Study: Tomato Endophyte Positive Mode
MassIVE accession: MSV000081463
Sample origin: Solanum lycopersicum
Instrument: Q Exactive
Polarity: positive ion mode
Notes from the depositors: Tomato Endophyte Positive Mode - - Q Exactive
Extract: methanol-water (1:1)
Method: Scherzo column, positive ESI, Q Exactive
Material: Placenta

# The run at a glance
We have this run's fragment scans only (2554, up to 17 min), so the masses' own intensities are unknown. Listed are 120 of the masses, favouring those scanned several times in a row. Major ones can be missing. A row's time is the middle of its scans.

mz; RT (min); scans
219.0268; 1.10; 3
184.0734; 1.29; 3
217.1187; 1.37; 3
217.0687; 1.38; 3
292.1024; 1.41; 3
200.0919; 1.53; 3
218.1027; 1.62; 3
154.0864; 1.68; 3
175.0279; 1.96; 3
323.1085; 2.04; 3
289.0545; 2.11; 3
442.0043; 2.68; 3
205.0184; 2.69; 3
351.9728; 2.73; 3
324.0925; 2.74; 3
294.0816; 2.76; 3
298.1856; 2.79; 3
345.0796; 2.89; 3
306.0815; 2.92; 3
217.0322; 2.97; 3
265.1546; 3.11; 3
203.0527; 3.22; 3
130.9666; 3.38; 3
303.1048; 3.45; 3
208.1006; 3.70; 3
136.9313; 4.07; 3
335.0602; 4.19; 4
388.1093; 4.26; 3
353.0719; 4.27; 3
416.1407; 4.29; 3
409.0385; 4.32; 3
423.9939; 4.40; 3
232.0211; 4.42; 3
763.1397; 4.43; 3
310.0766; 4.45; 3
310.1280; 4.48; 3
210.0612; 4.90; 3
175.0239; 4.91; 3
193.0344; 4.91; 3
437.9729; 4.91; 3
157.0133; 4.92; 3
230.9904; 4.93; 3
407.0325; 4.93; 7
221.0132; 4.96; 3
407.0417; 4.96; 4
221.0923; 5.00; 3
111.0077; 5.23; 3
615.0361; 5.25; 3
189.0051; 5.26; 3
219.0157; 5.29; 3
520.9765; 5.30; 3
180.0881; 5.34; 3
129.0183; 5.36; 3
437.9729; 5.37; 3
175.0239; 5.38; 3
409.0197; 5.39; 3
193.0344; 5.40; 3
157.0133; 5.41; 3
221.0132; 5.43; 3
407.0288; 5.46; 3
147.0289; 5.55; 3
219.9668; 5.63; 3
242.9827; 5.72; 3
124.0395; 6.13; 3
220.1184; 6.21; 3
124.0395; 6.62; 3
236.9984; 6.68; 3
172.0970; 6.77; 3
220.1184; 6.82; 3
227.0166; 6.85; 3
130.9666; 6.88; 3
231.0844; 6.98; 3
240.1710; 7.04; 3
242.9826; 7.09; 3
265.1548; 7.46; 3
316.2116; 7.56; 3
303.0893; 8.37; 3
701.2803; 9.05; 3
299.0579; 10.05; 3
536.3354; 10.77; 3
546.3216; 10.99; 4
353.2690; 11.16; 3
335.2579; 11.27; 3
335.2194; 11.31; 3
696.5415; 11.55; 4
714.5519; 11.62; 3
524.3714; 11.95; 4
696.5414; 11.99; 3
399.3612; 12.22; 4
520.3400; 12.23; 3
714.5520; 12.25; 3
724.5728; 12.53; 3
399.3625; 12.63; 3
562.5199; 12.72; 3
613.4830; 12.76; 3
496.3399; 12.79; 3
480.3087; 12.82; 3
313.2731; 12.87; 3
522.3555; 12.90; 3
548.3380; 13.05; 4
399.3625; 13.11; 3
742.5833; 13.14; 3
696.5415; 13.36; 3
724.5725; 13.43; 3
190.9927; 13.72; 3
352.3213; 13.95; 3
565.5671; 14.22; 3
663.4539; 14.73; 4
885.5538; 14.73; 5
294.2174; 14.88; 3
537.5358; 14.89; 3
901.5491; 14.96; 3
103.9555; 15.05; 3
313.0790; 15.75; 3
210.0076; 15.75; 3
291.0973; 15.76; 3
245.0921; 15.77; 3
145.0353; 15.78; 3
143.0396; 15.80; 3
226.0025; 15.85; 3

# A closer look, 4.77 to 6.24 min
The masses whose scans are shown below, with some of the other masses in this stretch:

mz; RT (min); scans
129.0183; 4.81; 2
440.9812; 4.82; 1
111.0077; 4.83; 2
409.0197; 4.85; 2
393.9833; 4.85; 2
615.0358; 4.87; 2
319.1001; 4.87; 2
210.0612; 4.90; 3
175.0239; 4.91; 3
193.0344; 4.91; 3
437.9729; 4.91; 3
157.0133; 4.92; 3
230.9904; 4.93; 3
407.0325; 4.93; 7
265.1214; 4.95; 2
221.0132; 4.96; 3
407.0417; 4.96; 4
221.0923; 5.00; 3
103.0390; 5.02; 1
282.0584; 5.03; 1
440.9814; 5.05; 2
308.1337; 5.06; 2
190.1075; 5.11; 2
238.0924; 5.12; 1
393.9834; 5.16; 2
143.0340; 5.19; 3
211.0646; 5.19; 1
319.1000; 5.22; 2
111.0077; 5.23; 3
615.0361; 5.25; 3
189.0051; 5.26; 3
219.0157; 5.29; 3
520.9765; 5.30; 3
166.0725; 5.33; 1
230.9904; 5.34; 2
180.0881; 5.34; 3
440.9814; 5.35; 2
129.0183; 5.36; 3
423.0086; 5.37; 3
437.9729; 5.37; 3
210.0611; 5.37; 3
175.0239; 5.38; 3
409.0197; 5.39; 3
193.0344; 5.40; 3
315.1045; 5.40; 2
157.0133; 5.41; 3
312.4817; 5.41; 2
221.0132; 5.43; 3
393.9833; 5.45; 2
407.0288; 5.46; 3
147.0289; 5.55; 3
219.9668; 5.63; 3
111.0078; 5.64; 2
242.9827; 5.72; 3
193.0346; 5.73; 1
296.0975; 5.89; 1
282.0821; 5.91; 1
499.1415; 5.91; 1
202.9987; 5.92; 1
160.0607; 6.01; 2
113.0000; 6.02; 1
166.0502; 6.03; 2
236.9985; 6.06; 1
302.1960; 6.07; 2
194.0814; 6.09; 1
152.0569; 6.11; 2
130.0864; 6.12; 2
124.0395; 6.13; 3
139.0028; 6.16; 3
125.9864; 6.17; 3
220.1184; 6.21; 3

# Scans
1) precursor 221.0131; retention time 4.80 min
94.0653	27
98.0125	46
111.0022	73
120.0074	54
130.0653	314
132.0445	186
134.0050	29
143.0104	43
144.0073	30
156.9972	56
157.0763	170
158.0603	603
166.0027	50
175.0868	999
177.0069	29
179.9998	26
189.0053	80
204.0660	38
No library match. Formula: undetermined.

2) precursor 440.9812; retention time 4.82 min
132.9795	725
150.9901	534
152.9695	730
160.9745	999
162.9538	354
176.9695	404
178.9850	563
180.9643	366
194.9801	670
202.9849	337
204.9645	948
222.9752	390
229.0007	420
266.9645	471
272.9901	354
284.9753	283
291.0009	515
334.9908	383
Likely inorganic or metal-containing ion.

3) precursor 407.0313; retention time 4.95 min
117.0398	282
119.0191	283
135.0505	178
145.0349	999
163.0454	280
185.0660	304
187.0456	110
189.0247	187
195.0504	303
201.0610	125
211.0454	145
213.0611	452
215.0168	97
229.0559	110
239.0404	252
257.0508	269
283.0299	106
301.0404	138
Formula only (level 4): C18H9F3N2O4S, [M+H]+.

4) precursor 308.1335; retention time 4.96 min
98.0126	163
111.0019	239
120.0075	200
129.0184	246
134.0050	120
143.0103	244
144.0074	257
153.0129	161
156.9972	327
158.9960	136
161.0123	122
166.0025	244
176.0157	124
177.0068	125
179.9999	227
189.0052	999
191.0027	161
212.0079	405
Best ion formula, uncertain: C12H22NO8+. This scan alone may not settle the call. Much of the strong signal is not assigned to this ion.

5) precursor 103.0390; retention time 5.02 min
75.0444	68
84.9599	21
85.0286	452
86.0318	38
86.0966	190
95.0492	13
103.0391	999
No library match. Formula: undetermined. Losses from the precursor: H2O to 85.0286, CO to 75.0444. Low-mass fragments fit 85.0286 C4H5O2+, 75.0444 C3H7O2+.

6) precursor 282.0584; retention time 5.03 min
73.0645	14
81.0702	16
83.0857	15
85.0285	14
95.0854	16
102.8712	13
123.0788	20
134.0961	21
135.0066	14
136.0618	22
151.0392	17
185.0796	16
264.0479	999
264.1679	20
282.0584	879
Best ion formula, uncertain: C10H13NNaO7+. This ion alone may not settle the call.

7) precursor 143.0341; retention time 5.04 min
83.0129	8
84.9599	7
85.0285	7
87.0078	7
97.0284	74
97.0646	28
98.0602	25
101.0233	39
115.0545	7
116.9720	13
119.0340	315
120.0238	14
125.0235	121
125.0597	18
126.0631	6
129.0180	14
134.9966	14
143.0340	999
Assigned ions: 125.0235 C6H5O3+, 97.0284 C5H5O2+. Composition C6H7O4+; not identified further.

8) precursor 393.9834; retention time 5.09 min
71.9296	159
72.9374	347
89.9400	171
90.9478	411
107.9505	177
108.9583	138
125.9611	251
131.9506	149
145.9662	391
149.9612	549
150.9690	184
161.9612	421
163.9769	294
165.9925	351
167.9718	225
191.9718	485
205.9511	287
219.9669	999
Likely inorganic or metal-containing ion.

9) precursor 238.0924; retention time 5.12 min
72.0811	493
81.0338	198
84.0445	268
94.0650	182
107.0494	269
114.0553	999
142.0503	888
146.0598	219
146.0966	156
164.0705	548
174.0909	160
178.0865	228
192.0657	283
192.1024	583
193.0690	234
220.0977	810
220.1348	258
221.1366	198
Best ion formula, uncertain: C8H16NO7+. This ion alone may not settle the call.

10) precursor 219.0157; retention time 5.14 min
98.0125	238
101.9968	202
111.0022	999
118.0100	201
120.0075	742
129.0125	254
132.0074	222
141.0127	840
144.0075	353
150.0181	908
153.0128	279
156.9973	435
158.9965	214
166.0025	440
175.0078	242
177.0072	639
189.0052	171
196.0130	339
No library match. Formula: undetermined. Losses from the precursor: CH2O to 189.0052.

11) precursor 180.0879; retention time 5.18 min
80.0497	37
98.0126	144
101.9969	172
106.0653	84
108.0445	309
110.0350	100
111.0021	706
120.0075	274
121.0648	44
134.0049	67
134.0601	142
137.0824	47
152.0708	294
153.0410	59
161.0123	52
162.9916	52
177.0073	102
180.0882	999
Assigned ions: 137.0824 C6H9N4+, 110.0350 C4H4N3O+. Best ion formula, uncertain: C7H10N5O+.

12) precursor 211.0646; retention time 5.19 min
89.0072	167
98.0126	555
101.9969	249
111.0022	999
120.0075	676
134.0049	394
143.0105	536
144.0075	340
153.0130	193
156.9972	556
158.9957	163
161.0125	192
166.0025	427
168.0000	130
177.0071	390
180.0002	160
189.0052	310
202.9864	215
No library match. Formula: undetermined.

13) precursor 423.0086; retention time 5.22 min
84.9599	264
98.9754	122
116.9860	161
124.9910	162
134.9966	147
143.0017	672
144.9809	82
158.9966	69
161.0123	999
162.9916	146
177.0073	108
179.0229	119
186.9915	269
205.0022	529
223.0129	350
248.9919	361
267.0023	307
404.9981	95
Likely metal adduct ion.

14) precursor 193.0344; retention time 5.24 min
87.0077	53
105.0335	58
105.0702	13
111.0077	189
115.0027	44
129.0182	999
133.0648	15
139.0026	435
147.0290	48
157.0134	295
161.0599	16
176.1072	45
Fragments: 157.0134 C6H5O5+, 147.0290 C5H7O5+, 129.0182 C5H5O4+, 115.0027 C4H3O4+, 111.0077 C5H3O3+, 87.0077 C3H3O3+. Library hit: Citric acid; C6H8O7; [M+H]+; OC(=O)C(O)(CC(=O)O)CC(=O)O.

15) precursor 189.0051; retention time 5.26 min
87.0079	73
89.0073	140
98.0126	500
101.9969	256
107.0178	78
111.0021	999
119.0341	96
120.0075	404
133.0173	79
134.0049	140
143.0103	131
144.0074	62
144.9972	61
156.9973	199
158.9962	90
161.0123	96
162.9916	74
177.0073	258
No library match. Formula: undetermined. Low-mass fragments fit 87.0079 C3H3O3+.

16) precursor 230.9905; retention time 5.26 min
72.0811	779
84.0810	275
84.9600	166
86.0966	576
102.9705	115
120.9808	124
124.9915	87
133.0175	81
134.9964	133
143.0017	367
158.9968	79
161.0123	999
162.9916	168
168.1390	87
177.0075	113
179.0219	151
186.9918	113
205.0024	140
Appears at about the same time as scan 14, and the two masses fit one molecule, C6H8O7, as [M+H]+ there and [M+K]+ here. Without that clue: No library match. Formula: undetermined.

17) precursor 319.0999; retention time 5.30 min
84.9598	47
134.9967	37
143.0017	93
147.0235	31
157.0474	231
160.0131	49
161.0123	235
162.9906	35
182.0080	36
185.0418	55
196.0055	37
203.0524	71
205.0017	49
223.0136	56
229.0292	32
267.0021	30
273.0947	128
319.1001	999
Assigned product ions: 273.0947 C10H18NaO7+, 157.0474 C5H10NaO4+. C11H20NaO9+; most likely C11H20O9 as [M+Na]+. No structure assigned.

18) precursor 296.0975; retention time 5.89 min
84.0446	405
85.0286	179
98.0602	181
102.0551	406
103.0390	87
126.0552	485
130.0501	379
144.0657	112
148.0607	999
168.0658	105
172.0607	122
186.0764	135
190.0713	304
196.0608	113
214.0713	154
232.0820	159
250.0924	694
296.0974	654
C10H18NO9+; most likely C10H17NO9 as [M+H]+. No structure assigned. Likely class: Carboxylic acids and derivatives.
Possible structures for C10H17NO9 [M+H]+ (probability):
  O=C(O)CCC(NCC(O)C(O)C(O)C(=O)O)C(=O)O (in silico), p=17%
  none of these, p=83%

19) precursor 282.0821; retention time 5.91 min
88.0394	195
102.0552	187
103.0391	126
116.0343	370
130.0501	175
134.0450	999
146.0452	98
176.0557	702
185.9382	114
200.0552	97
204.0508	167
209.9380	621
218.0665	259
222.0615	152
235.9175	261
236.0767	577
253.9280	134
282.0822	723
Fragments: 236.0767 C8H14NO7+, 176.0557 C6H10NO5+, 134.0450 C4H8NO4+. C9H16NO9+; most likely C9H15NO9 as [M+H]+. No structure assigned. Likely class: Carboxylic acids and derivatives.

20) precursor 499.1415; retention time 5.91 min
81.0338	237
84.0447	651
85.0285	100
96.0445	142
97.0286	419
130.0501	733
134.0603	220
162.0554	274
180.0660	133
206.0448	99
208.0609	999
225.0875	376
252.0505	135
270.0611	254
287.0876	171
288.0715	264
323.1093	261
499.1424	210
Assigned product ions: 208.0609 C10H10NO4+, 130.0501 C5H8NO3+. C17H27N2O15+; most likely C17H26N2O15 as [M+H]+. No structure assigned.

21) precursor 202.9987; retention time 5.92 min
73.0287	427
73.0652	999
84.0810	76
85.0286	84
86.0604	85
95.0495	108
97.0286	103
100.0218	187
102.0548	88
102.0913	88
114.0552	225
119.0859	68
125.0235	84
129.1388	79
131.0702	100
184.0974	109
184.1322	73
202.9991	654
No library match. Formula: undetermined. Low-mass fragments fit 125.0235 C6H5O3+.

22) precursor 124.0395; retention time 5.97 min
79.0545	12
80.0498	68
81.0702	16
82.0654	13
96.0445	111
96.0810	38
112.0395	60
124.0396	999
Fragment formulas: 96.0445 C5H6NO+, 80.0498 C5H6N+. C6H6NO2+; most likely C6H5NO2 as [M+H]+. No structure assigned.

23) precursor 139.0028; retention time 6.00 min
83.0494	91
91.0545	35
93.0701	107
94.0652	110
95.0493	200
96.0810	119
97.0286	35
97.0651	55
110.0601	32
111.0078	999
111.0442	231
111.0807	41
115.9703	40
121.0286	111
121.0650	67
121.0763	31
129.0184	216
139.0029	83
Composition C6H3O4+; not identified further.

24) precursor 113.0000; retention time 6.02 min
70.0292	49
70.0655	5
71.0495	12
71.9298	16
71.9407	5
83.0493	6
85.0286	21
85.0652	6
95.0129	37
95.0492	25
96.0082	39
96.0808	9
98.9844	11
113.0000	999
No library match. Formula: undetermined.

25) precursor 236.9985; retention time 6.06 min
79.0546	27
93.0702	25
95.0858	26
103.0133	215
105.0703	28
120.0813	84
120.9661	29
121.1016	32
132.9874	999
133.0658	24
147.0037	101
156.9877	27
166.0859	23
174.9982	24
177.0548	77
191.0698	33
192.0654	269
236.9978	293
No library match. Tentative formulas, best first: C8H10ClO4S+ 0.27.

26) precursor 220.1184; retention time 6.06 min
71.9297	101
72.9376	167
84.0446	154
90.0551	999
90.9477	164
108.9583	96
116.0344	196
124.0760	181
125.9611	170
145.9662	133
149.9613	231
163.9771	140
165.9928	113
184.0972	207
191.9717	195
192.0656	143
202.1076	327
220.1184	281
Fragments: 202.1076 C9H16NO4+, 184.0972 C9H14NO3+, 90.0551 C3H8NO2+. [M+H]+ of C9H17NO5; best candidate, uncertain: pantothenic acid, CC(C)(CO)C(O)C(=O)NCCC(=O)O.
Possible structures for C9H17NO5 [M+H]+ (probability):
  pantothenic acid, CC(C)(CO)C(O)C(=O)NCCC(=O)O, p=56%
  none of these, p=44%

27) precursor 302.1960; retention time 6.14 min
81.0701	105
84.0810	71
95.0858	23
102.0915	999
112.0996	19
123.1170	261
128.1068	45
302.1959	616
Fragment formulas: 123.1170 C9H15+, 102.0915 C5H12NO+, 81.0701 C6H9+. [M+H]+ of C15H27NO5; best candidate, uncertain: CC1(C)CC(OC(=O)CCC(=O)O)CC(C)(C)N1CCO.
Possible structures for C15H27NO5 [M+H]+ (probability):
  CC1(C)CC(OC(=O)CCC(=O)O)CC(C)(C)N1CCO, p=65%
  CC1(C)CC(O)CC(C)(C)N1CCOC(=O)CCC(=O)O, p=5%
  CCON1C(C)(C)CC(OC(=O)CCC(=O)O)CC1(C)C, p=4%
  CC(O)N1C(C)(C)CC(OC(=O)CCC(=O)O)CC1(C)C, p=3%
  none of these, p=23%

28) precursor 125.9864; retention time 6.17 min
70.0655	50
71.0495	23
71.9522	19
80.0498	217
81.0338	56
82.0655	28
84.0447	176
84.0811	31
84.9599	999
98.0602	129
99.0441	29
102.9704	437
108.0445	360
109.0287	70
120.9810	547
Likely calcium adduct ion: CaC3H4NO2+.

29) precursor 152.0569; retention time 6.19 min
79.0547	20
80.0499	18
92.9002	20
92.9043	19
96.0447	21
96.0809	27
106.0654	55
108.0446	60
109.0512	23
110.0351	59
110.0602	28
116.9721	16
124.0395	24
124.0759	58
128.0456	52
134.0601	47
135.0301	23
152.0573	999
Assigned product ions: 135.0301 C5H3N4O+, 110.0351 C4H4N3O+, 109.0512 C4H5N4+. Composition C5H6N5O+; not identified further.

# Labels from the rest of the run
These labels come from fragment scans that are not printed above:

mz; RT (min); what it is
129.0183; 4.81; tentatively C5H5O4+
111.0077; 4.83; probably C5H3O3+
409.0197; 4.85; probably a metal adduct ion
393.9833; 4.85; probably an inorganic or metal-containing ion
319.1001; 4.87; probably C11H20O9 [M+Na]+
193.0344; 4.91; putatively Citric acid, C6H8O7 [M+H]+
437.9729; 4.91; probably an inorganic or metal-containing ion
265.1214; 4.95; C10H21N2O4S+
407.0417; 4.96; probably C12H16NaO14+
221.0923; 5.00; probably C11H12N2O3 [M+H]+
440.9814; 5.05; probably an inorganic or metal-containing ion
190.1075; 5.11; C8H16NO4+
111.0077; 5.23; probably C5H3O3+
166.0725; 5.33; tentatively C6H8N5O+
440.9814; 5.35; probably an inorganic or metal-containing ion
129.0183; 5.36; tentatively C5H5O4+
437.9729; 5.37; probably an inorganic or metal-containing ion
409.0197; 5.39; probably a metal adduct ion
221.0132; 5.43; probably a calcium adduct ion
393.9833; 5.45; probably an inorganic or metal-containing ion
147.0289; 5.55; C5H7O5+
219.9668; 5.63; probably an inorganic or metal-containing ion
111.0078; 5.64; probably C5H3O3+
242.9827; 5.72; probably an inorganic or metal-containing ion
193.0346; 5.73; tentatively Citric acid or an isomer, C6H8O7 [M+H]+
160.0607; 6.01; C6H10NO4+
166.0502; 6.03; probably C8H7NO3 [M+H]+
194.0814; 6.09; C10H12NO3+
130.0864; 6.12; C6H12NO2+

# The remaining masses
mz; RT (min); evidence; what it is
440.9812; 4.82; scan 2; probably an inorganic or metal-containing ion
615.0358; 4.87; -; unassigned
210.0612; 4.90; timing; probably [M+NH4]+ of the molecule that gives 193.0344 (putatively Citric acid)
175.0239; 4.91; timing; probably [M+H-H2O]+ of the molecule that gives 193.0344 (putatively Citric acid)
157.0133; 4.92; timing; probably [M+H-2H2O]+ of the molecule that gives 193.0344 (putatively Citric acid)
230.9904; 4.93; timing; probably [M+K]+ of the molecule that gives 193.0344 (putatively Citric acid)
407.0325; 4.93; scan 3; probably C18H9F3N2O4S [M+H]+
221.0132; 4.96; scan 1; unassigned
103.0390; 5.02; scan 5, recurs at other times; unassigned (perhaps background, or a peak's tail)
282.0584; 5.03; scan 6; tentatively C10H13NNaO7+
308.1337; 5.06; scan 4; tentatively C12H22NO8+ (the spectrum may be mixed)
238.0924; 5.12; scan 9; tentatively C8H16NO7+
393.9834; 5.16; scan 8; probably an inorganic or metal-containing ion
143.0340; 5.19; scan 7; probably C6H7O4+
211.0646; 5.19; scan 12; unassigned
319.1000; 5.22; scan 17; probably C11H20O9 [M+Na]+
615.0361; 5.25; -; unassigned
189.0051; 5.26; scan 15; unassigned
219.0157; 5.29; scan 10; unassigned
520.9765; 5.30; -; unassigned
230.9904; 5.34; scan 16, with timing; probably [M+K]+ of the molecule that gives 193.0344 (putatively Citric acid)
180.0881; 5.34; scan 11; tentatively C7H10N5O+
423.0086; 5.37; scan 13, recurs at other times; probably a metal adduct ion (perhaps background, or a peak's tail)
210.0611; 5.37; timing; probably [M+NH4]+ of the molecule that gives 193.0344 (putatively Citric acid)
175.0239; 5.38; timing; probably [M+H-H2O]+ of the molecule that gives 193.0344 (putatively Citric acid)
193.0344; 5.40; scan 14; putatively Citric acid, C6H8O7 [M+H]+
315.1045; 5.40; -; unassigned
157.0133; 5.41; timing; probably [M+H-2H2O]+ of the molecule that gives 193.0344 (putatively Citric acid)
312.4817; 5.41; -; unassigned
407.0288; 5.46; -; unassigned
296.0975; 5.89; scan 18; probably C10H17NO9 [M+H]+
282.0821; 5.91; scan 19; probably C9H15NO9 [M+H]+
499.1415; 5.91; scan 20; probably C17H26N2O15 [M+H]+
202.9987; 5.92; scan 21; unassigned
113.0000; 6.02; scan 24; unassigned
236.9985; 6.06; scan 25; unassigned
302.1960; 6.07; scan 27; tentatively CC1(C)CC(OC(=O)CCC(=O)O)CC(C)(C)N1CCO, C15H27NO5 [M+H]+, usually a lab contaminant
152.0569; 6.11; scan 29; probably C5H6N5O+
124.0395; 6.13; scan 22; probably C6H5NO2 [M+H]+
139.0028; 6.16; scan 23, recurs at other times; probably C6H3O4+ (perhaps background, or a peak's tail)
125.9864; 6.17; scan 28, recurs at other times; probably a calcium adduct ion (perhaps background, or a peak's tail)
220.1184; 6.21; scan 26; tentatively pantothenic acid, C9H17NO5 [M+H]+

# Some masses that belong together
- At 4.91 min, 5 masses probably come from one molecule, putatively Citric acid (C6H8O7): 193.0344 [M+H]+, 210.0612 [M+NH4]+, 230.9904 [M+K]+, 175.0239 [M+H-H2O]+ and 157.0133 [M+H-2H2O]+.
- At 5.40 min, 5 masses probably come from one molecule, putatively Citric acid (C6H8O7): 193.0344 [M+H]+, 210.0611 [M+NH4]+, 230.9904 [M+K]+, 175.0239 [M+H-H2O]+ and 157.0133 [M+H-2H2O]+.